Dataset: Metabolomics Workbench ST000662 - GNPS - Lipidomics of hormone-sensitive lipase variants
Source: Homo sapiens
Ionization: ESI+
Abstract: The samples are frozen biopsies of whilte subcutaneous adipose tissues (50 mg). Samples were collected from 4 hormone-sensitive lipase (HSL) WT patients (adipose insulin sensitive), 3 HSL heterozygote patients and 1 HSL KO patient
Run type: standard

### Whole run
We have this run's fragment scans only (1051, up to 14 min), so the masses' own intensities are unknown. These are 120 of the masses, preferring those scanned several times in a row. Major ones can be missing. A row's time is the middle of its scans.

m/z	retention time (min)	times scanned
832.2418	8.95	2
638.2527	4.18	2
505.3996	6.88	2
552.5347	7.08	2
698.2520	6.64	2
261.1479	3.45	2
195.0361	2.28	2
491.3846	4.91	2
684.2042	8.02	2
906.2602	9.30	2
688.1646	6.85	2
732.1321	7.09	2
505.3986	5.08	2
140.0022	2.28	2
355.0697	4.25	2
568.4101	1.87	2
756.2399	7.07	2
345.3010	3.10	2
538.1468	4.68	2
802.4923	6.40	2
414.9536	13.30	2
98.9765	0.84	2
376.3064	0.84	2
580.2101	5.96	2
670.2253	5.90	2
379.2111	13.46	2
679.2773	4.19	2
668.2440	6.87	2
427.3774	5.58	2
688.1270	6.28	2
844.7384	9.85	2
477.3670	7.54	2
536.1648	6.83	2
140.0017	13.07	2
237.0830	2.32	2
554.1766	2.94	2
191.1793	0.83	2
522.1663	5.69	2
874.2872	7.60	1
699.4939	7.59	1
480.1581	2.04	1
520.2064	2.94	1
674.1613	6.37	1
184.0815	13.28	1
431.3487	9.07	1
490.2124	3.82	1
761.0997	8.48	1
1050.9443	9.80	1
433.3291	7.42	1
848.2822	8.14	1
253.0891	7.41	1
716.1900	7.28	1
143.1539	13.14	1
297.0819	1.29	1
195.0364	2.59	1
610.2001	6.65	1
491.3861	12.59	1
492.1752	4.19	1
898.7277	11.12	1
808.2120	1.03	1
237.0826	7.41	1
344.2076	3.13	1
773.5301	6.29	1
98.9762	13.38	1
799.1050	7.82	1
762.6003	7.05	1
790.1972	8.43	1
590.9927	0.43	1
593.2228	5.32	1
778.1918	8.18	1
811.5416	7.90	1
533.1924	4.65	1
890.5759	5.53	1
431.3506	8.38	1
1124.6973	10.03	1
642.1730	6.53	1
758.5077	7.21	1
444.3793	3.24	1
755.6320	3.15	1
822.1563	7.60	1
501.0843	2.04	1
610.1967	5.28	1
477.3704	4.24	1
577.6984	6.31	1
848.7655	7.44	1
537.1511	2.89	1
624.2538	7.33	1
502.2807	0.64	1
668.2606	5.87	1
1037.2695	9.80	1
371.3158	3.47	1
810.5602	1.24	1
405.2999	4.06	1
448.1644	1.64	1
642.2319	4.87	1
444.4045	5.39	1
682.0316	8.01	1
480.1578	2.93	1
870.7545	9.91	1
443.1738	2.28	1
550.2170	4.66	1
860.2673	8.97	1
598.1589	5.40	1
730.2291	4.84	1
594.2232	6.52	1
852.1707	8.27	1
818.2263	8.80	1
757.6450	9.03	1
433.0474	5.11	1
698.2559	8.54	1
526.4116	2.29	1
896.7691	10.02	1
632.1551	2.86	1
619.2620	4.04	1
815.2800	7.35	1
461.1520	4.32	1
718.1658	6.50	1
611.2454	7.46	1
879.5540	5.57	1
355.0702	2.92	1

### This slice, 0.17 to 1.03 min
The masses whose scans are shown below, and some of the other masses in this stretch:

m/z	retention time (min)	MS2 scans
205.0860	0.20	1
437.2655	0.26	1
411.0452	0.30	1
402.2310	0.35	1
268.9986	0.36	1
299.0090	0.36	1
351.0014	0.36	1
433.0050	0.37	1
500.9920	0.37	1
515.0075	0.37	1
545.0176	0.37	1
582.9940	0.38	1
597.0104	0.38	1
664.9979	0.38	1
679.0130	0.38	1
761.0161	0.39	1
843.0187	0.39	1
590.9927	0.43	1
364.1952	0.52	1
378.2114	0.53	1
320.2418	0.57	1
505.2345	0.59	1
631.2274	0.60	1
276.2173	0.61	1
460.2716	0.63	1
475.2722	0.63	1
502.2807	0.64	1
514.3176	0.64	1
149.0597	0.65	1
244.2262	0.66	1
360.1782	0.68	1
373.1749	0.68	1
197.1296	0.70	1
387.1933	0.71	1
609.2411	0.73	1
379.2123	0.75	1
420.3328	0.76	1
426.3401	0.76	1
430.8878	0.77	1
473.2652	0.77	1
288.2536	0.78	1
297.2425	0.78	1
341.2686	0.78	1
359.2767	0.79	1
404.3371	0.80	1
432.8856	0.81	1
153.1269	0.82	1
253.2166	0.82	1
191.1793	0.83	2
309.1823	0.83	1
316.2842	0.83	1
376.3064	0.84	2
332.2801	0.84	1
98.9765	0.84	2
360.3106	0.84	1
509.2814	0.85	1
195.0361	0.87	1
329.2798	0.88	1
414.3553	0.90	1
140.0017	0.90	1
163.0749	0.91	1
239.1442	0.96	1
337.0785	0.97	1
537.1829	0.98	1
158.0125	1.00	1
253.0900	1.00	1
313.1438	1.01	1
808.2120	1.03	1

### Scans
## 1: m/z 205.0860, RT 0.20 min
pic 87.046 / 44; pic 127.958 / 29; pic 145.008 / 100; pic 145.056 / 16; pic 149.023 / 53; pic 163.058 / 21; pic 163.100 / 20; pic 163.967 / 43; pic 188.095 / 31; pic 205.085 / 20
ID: Losses from the precursor: C4H8 to 149.023. Fragments with one fitting formula: 87.046 C4H7O2+. No confident formula. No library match.

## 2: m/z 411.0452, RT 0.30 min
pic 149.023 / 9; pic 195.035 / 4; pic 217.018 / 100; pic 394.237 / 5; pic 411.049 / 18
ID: Tentative formulas, best first: C16H15N2O9S+ 0.08. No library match.

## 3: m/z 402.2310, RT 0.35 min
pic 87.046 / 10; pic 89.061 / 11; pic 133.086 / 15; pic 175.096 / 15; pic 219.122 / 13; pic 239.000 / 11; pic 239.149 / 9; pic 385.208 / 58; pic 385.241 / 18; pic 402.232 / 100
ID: Losses from the precursor: NH3 to 385.208. Fragments with one fitting formula: 89.061 C4H9O2+. No confident formula. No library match.

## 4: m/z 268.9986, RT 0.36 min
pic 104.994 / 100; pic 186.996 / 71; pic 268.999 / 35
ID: Reads as salt cluster ion (C6H9O6Na4+). (p = 0.97)

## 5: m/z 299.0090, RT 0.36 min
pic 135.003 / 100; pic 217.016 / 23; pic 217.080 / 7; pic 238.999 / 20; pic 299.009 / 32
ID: Tentative formulas, best first: C7H12N2O7PS+ 0.08. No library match.

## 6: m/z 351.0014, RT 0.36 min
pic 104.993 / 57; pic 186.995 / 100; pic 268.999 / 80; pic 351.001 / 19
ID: Reads as salt cluster ion (C8H12O8Na5+). (p = 0.88)

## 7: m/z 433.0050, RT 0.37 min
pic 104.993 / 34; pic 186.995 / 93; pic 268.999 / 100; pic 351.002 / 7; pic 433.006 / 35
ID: Reads as salt cluster ion (C10H15O10Na6+). (p = 0.83)

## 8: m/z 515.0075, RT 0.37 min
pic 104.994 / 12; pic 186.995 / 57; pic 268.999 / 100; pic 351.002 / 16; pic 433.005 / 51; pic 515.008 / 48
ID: Reads as salt cluster ion (C12H18O12Na7+). (p = 0.92)

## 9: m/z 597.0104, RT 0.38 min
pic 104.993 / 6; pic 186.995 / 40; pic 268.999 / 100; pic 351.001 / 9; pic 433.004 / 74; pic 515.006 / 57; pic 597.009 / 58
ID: Reads as salt cluster ion (C14H21O14Na8+). (p = 0.87)

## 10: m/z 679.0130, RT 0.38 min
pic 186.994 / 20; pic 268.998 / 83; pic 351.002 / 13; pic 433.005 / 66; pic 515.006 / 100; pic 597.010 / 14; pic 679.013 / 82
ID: Reads as salt cluster ion (C16H24O16Na9+). (p = 0.87)

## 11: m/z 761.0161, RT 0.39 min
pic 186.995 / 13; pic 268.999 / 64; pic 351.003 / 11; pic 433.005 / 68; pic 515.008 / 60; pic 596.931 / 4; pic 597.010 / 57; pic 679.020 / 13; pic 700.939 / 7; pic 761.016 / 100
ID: Reads as salt cluster ion (C18H27O18Na10+). (p = 0.86)

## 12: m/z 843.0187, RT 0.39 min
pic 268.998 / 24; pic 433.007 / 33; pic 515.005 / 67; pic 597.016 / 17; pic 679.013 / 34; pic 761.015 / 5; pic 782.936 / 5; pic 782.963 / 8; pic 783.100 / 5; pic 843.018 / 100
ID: Reads as salt cluster ion (C20H30O20Na11+). (p = 0.83)

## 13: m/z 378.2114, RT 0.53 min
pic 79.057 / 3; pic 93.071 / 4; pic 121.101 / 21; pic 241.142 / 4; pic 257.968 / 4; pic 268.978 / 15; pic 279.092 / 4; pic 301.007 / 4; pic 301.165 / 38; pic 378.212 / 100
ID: Fragments with one fitting formula: 121.101 C9H13+, 93.071 C7H9+. No confident formula. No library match.

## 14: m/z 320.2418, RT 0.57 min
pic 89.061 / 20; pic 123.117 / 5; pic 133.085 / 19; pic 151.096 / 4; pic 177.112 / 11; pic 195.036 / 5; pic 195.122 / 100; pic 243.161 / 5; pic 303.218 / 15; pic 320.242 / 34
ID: Ion C16H34NO5+, likely [M+NH4]+ of C16H30O5; structure open. (p = 0.83).
Peak formulas, by exact mass:
  89.061 C4H9O2+
  123.117 C9H15+
  133.085 C6H13O3+ loss of C10H21NO2
  151.096 C6H15O4+ loss of C10H19NO
  177.112 C8H17O4+ loss of C8H17NO
  195.122 C8H19O5+ loss of C8H15N
  243.161 C13H23O4+
  303.218 C16H31O5+ loss of NH3
  320.242 C16H34NO5+ precursor
Ranked candidates for C16H30O5 [M+NH4]+:
  2-[2-[2-(2-octa-2,7-dienoxyethoxy)ethoxy]ethoxy]ethanol, C=CCCCC=CCOCCOCCOCCOCCO: 0.17
  OCCOCCOCCOCCOC1CCC=CCCC1 (in silico): 0.04
  something else: 0.79

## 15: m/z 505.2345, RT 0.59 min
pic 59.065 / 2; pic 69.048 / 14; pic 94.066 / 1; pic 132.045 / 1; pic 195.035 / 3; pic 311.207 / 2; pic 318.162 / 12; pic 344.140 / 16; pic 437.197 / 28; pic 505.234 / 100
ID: Best ion formula, uncertain: C30H29N6O2+. (p = 0.56).
Peak formulas, by exact mass:
  94.066 C6H8N+
  132.045 C8H6NO+
  318.162 C20H20N3O+ loss of C10H9N3O
  344.140 C21H18N3O2+ loss of C9H11N3
  437.197 C27H25N4O2+ loss of C3H4N2
  505.234 C30H29N6O2+ precursor
Ranked candidates for C30H28N6O2 [M+H]+:
  O=C(C=Cc1ccc(C=CC(=O)Nc2ccc(C3=NCCN3)cc2)cc1)Nc1ccc(C2=NCCN2)cc1: 0.40
  something else: 0.60

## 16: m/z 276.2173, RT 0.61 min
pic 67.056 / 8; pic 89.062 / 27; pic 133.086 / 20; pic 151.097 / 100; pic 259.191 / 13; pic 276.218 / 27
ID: Best ion formula, uncertain: C14H30NO4+. (p = 0.83).
Peak formulas, by exact mass:
  151.097 C6H15O4+ loss of C8H15N
  259.191 C14H27O4+ loss of NH3
  276.218 C14H30NO4+ precursor
Ranked candidates for C14H26O4 [M+NH4]+:
  2-[2-(2-octa-2,7-dienoxyethoxy)ethoxy]ethanol, C=CCCCC=CCOCCOCCOCCO: 0.17
  something else: 0.83

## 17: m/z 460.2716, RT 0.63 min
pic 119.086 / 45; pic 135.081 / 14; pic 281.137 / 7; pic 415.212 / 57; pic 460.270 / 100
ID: Best ion formula, uncertain: C26H38NO6+. (p = 0.59).
Peak formulas, by exact mass:
  119.086 C9H11+
  135.081 C9H11O+
  281.137 C15H21O5+ loss of C11H17NO
  415.212 C24H31O6+ loss of C2H7N
  460.270 C26H38NO6+ precursor

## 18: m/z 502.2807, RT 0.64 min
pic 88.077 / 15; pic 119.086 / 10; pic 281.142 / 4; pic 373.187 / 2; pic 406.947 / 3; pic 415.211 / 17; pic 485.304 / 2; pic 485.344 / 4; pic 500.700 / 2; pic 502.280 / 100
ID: Fragments with one fitting formula: 119.086 C9H11+, 88.077 C4H10NO+. No confident formula. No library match.

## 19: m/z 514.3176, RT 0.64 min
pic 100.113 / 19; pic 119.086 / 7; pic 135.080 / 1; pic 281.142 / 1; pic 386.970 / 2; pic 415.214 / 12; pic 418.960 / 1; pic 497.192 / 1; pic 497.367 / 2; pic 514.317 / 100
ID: Fragments with one fitting formula: 119.086 C9H11+, 100.113 C6H14N+. Tentative formulas, best first: C30H44NO6+ 0.22; C27H48NO6S+ 0.19. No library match.

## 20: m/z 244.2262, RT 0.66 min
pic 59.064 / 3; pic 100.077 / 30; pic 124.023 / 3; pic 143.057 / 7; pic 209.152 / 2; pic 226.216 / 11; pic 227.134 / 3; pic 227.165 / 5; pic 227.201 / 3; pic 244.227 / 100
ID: Ion C14H30NO2+, likely [M+H]+ of C14H29NO2; structure open. (p = 0.80).
Peak formulas, by exact mass:
  100.077 C5H10NO+ loss of C9H20O
  226.216 C14H28NO+ loss of H2O
  227.201 C14H27O2+ loss of NH3
  244.227 C14H30NO2+ precursor
Ranked candidates for C14H29NO2 [M+H]+:
  12-hydroxy-N,N-dimethyldodecanamide, CN(C)C(=O)CCCCCCCCCCCO: 0.15
  something else: 0.85

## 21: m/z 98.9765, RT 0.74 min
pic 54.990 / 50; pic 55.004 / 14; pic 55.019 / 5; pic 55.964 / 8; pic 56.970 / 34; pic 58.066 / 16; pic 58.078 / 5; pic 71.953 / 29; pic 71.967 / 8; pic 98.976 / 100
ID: Likely inorganic or metal-containing ion. (p = 0.80)

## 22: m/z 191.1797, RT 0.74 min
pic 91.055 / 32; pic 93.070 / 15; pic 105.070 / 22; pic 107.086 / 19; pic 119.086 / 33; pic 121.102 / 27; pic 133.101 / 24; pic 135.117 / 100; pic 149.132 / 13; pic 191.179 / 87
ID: Composition C14H23+; not identified further. (p = 1.00).
Peak formulas, by exact mass:
  91.055 C7H7+ loss of C7H16
  93.070 C7H9+ loss of C7H14
  105.070 C8H9+ loss of C6H14
  107.086 C8H11+ loss of C6H12
  119.086 C9H11+ loss of C5H12
  121.102 C9H13+ loss of C5H10
  133.101 C10H13+ loss of C4H10
  135.117 C10H15+ loss of C4H8
  149.132 C11H17+ loss of C3H6
  191.179 C14H23+ precursor

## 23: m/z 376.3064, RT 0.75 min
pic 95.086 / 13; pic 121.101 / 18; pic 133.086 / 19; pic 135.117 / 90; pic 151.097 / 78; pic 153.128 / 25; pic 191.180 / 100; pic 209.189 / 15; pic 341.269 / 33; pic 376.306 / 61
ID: Best ion formula, uncertain: C20H42NO5+. (p = 0.75).
Peak formulas, by exact mass:
  95.086 C7H11+
  121.101 C9H13+
  135.117 C10H15+
  151.097 C6H15O4+
  153.128 C10H17O+
  191.180 C14H23+
  341.269 C20H37O4+ loss of H2O + NH3
  376.306 C20H42NO5+ precursor

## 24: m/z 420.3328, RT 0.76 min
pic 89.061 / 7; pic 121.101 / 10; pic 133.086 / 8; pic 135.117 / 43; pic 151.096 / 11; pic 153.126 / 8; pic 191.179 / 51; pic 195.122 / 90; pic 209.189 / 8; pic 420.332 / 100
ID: Ion C22H46NO6+, likely [M+NH4]+ of C22H42O6; structure open. (p = 0.82).
Peak formulas, by exact mass:
  121.101 C9H13+
  135.117 C10H15+
  151.096 C6H15O4+
  191.179 C14H23+
  195.122 C8H19O5+
  209.189 C14H25O+
  420.332 C22H46NO6+ precursor

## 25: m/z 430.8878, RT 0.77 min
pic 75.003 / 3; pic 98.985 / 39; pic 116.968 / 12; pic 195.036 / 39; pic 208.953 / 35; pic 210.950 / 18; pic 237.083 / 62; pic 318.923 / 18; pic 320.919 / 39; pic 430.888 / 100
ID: Likely inorganic or metal-containing ion. (p = 0.80)

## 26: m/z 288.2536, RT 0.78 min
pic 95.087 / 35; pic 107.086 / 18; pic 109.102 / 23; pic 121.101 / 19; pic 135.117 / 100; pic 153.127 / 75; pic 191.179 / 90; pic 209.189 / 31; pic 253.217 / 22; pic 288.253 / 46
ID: Composition C16H34NO3+; not identified further. (p = 0.95).
Peak formulas, by exact mass:
  95.087 C7H11+
  107.086 C8H11+
  109.102 C8H13+
  121.101 C9H13+
  135.117 C10H15+
  153.127 C10H17O+
  191.179 C14H23+
  209.189 C14H25O+
  253.217 C16H29O2+ loss of H2O + NH3
  288.253 C16H34NO3+ precursor

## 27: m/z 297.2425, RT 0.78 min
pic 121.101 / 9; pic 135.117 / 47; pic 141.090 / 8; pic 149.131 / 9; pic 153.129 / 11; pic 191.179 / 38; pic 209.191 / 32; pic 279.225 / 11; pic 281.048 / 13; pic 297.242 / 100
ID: Composition C18H33O3+; not identified further. (p = 0.92).
Peak formulas, by exact mass:
  121.101 C9H13+ loss of C9H20O3
  135.117 C10H15+ loss of C8H18O3
  141.090 C8H13O2+ loss of C10H20O
  149.131 C11H17+ loss of C7H16O3
  153.129 C10H17O+ loss of C8H16O2
  191.179 C14H23+ loss of C4H10O3
  209.191 C14H25O+ loss of C4H8O2
  297.242 C18H33O3+ precursor

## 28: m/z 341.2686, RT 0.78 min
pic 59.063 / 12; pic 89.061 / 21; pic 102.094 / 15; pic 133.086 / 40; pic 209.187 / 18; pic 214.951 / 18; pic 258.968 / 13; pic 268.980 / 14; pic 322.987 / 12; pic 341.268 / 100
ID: Fragments with one fitting formula: 89.061 C4H9O2+. No confident formula. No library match.

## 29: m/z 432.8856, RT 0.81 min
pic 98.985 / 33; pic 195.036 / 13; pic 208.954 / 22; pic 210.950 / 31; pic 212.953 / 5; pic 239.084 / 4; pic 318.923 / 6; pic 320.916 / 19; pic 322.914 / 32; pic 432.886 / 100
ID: Likely inorganic or metal-containing ion. (p = 0.80)

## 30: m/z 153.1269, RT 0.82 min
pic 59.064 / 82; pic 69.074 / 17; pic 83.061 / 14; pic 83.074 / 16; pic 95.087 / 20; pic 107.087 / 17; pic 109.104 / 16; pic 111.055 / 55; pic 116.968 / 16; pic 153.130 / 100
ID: Fragments with one fitting formula: 107.087 C8H11+, 95.087 C7H11+, 83.061 C4H7N2+. No confident formula. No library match.

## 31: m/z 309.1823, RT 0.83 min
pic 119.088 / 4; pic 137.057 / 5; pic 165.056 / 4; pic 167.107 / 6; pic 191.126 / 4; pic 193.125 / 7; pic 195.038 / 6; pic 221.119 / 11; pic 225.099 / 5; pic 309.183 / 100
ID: Best ion formula, uncertain: C16H30KO3+. Another ion of the same compound would help confirm this.

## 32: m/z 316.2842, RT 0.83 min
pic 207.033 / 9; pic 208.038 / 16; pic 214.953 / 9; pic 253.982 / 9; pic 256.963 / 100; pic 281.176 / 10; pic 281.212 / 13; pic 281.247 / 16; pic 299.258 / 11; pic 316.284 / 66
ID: Best ion formula, uncertain: C18H38NO3+.

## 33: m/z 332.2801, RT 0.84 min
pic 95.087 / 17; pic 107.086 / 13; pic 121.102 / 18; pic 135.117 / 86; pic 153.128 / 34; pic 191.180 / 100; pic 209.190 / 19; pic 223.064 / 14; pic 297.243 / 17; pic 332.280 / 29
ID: Ion C18H38NO4+, likely [M+NH4]+ of C18H34O4; structure open. (p = 0.75).
Peak formulas, by exact mass:
  95.087 C7H11+
  107.086 C8H11+
  121.102 C9H13+
  135.117 C10H15+
  153.128 C10H17O+
  297.243 C18H33O3+ loss of H2O + NH3
  332.280 C18H38NO4+ precursor
Ranked candidates for C18H34O4 [M+NH4]+:
  CC(C)CC(C)(C#CC(C)(CC(C)C)OCCO)OCCO: 0.49
  2-(2-hydroxyethoxy)ethyl (Z)-tetradec-9-enoate, CCCCC=CCCCCCCCC(=O)OCCOCCO: 0.04
  something else: 0.47

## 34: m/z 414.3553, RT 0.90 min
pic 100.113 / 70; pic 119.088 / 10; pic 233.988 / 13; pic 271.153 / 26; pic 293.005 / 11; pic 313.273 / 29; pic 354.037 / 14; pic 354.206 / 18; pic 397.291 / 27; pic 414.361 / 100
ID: Fragments with one fitting formula: 100.113 C6H14N+. No confident formula. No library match.

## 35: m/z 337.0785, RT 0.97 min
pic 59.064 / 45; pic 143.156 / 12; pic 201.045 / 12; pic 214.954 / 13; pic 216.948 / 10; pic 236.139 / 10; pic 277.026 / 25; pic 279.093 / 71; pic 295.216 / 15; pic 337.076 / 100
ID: No confident formula. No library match.

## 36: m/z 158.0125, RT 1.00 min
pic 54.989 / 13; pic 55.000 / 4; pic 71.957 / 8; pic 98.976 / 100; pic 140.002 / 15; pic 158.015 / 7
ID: Likely inorganic or metal-containing ion. (p = 0.80)

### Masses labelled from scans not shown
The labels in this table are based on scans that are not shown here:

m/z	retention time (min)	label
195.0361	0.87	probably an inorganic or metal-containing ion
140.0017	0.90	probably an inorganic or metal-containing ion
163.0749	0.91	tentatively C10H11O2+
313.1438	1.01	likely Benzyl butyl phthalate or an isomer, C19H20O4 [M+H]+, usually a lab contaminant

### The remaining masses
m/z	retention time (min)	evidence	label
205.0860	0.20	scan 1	unlabelled
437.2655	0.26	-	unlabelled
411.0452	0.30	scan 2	unlabelled
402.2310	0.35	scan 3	unlabelled
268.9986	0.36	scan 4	probably a salt cluster ion
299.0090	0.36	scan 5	unlabelled
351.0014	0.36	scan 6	probably a salt cluster ion
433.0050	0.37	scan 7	probably a salt cluster ion
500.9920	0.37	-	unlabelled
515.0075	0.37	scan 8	probably a salt cluster ion
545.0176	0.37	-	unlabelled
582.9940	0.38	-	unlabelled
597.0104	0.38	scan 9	probably a salt cluster ion
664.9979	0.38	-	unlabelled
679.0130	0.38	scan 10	probably a salt cluster ion
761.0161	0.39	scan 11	probably a salt cluster ion
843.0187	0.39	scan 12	probably a salt cluster ion
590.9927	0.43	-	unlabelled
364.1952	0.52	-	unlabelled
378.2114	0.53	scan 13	unlabelled
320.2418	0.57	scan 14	probably C16H30O5 [M+NH4]+
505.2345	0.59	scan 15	tentatively C30H29N6O2+
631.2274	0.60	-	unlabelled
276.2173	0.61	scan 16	tentatively C14H30NO4+
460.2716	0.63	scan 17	tentatively C26H38NO6+
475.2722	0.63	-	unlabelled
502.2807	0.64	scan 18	unlabelled
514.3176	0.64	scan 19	unlabelled
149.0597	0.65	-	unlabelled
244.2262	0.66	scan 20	probably C14H29NO2 [M+H]+, in a PEG-type series, so probably a contaminant
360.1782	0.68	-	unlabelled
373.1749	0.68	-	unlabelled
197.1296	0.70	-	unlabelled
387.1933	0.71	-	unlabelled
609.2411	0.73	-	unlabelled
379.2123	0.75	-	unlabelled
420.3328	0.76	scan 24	probably C22H42O6 [M+NH4]+, in a PEG-type series, so probably a contaminant
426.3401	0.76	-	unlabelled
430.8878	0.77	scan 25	probably an inorganic or metal-containing ion
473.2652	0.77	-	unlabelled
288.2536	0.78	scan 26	C16H34NO3+, in a PEG-type series, so probably a contaminant
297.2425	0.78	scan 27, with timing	probably [M+H-H2O]+ of the molecule that gives 332.2801 (C18H34O4), in a PEG-type series, so probably a contaminant
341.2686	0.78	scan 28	unlabelled
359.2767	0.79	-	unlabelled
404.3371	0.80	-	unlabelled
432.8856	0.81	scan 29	probably an inorganic or metal-containing ion
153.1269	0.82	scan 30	unlabelled
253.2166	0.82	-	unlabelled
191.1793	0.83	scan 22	C14H23+
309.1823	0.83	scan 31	tentatively C16H30KO3+
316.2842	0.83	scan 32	tentatively C18H38NO3+
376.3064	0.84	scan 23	tentatively C20H42NO5+, in a PEG-type series, so probably a contaminant
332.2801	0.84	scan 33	probably C18H34O4 [M+NH4]+, in a PEG-type series, so probably a contaminant
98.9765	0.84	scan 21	probably an inorganic or metal-containing ion
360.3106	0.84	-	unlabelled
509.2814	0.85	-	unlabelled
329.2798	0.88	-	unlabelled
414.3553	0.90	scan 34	unlabelled
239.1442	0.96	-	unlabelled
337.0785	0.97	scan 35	unlabelled
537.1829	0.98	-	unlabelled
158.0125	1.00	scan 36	probably an inorganic or metal-containing ion
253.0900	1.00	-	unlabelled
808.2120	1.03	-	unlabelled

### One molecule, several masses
- At 0.84 min, 2 masses probably come from one molecule, C18H34O4, in a PEG-type series, so probably a contaminant: 332.2801 [M+NH4]+ and 297.2425 [M+H-H2O]+.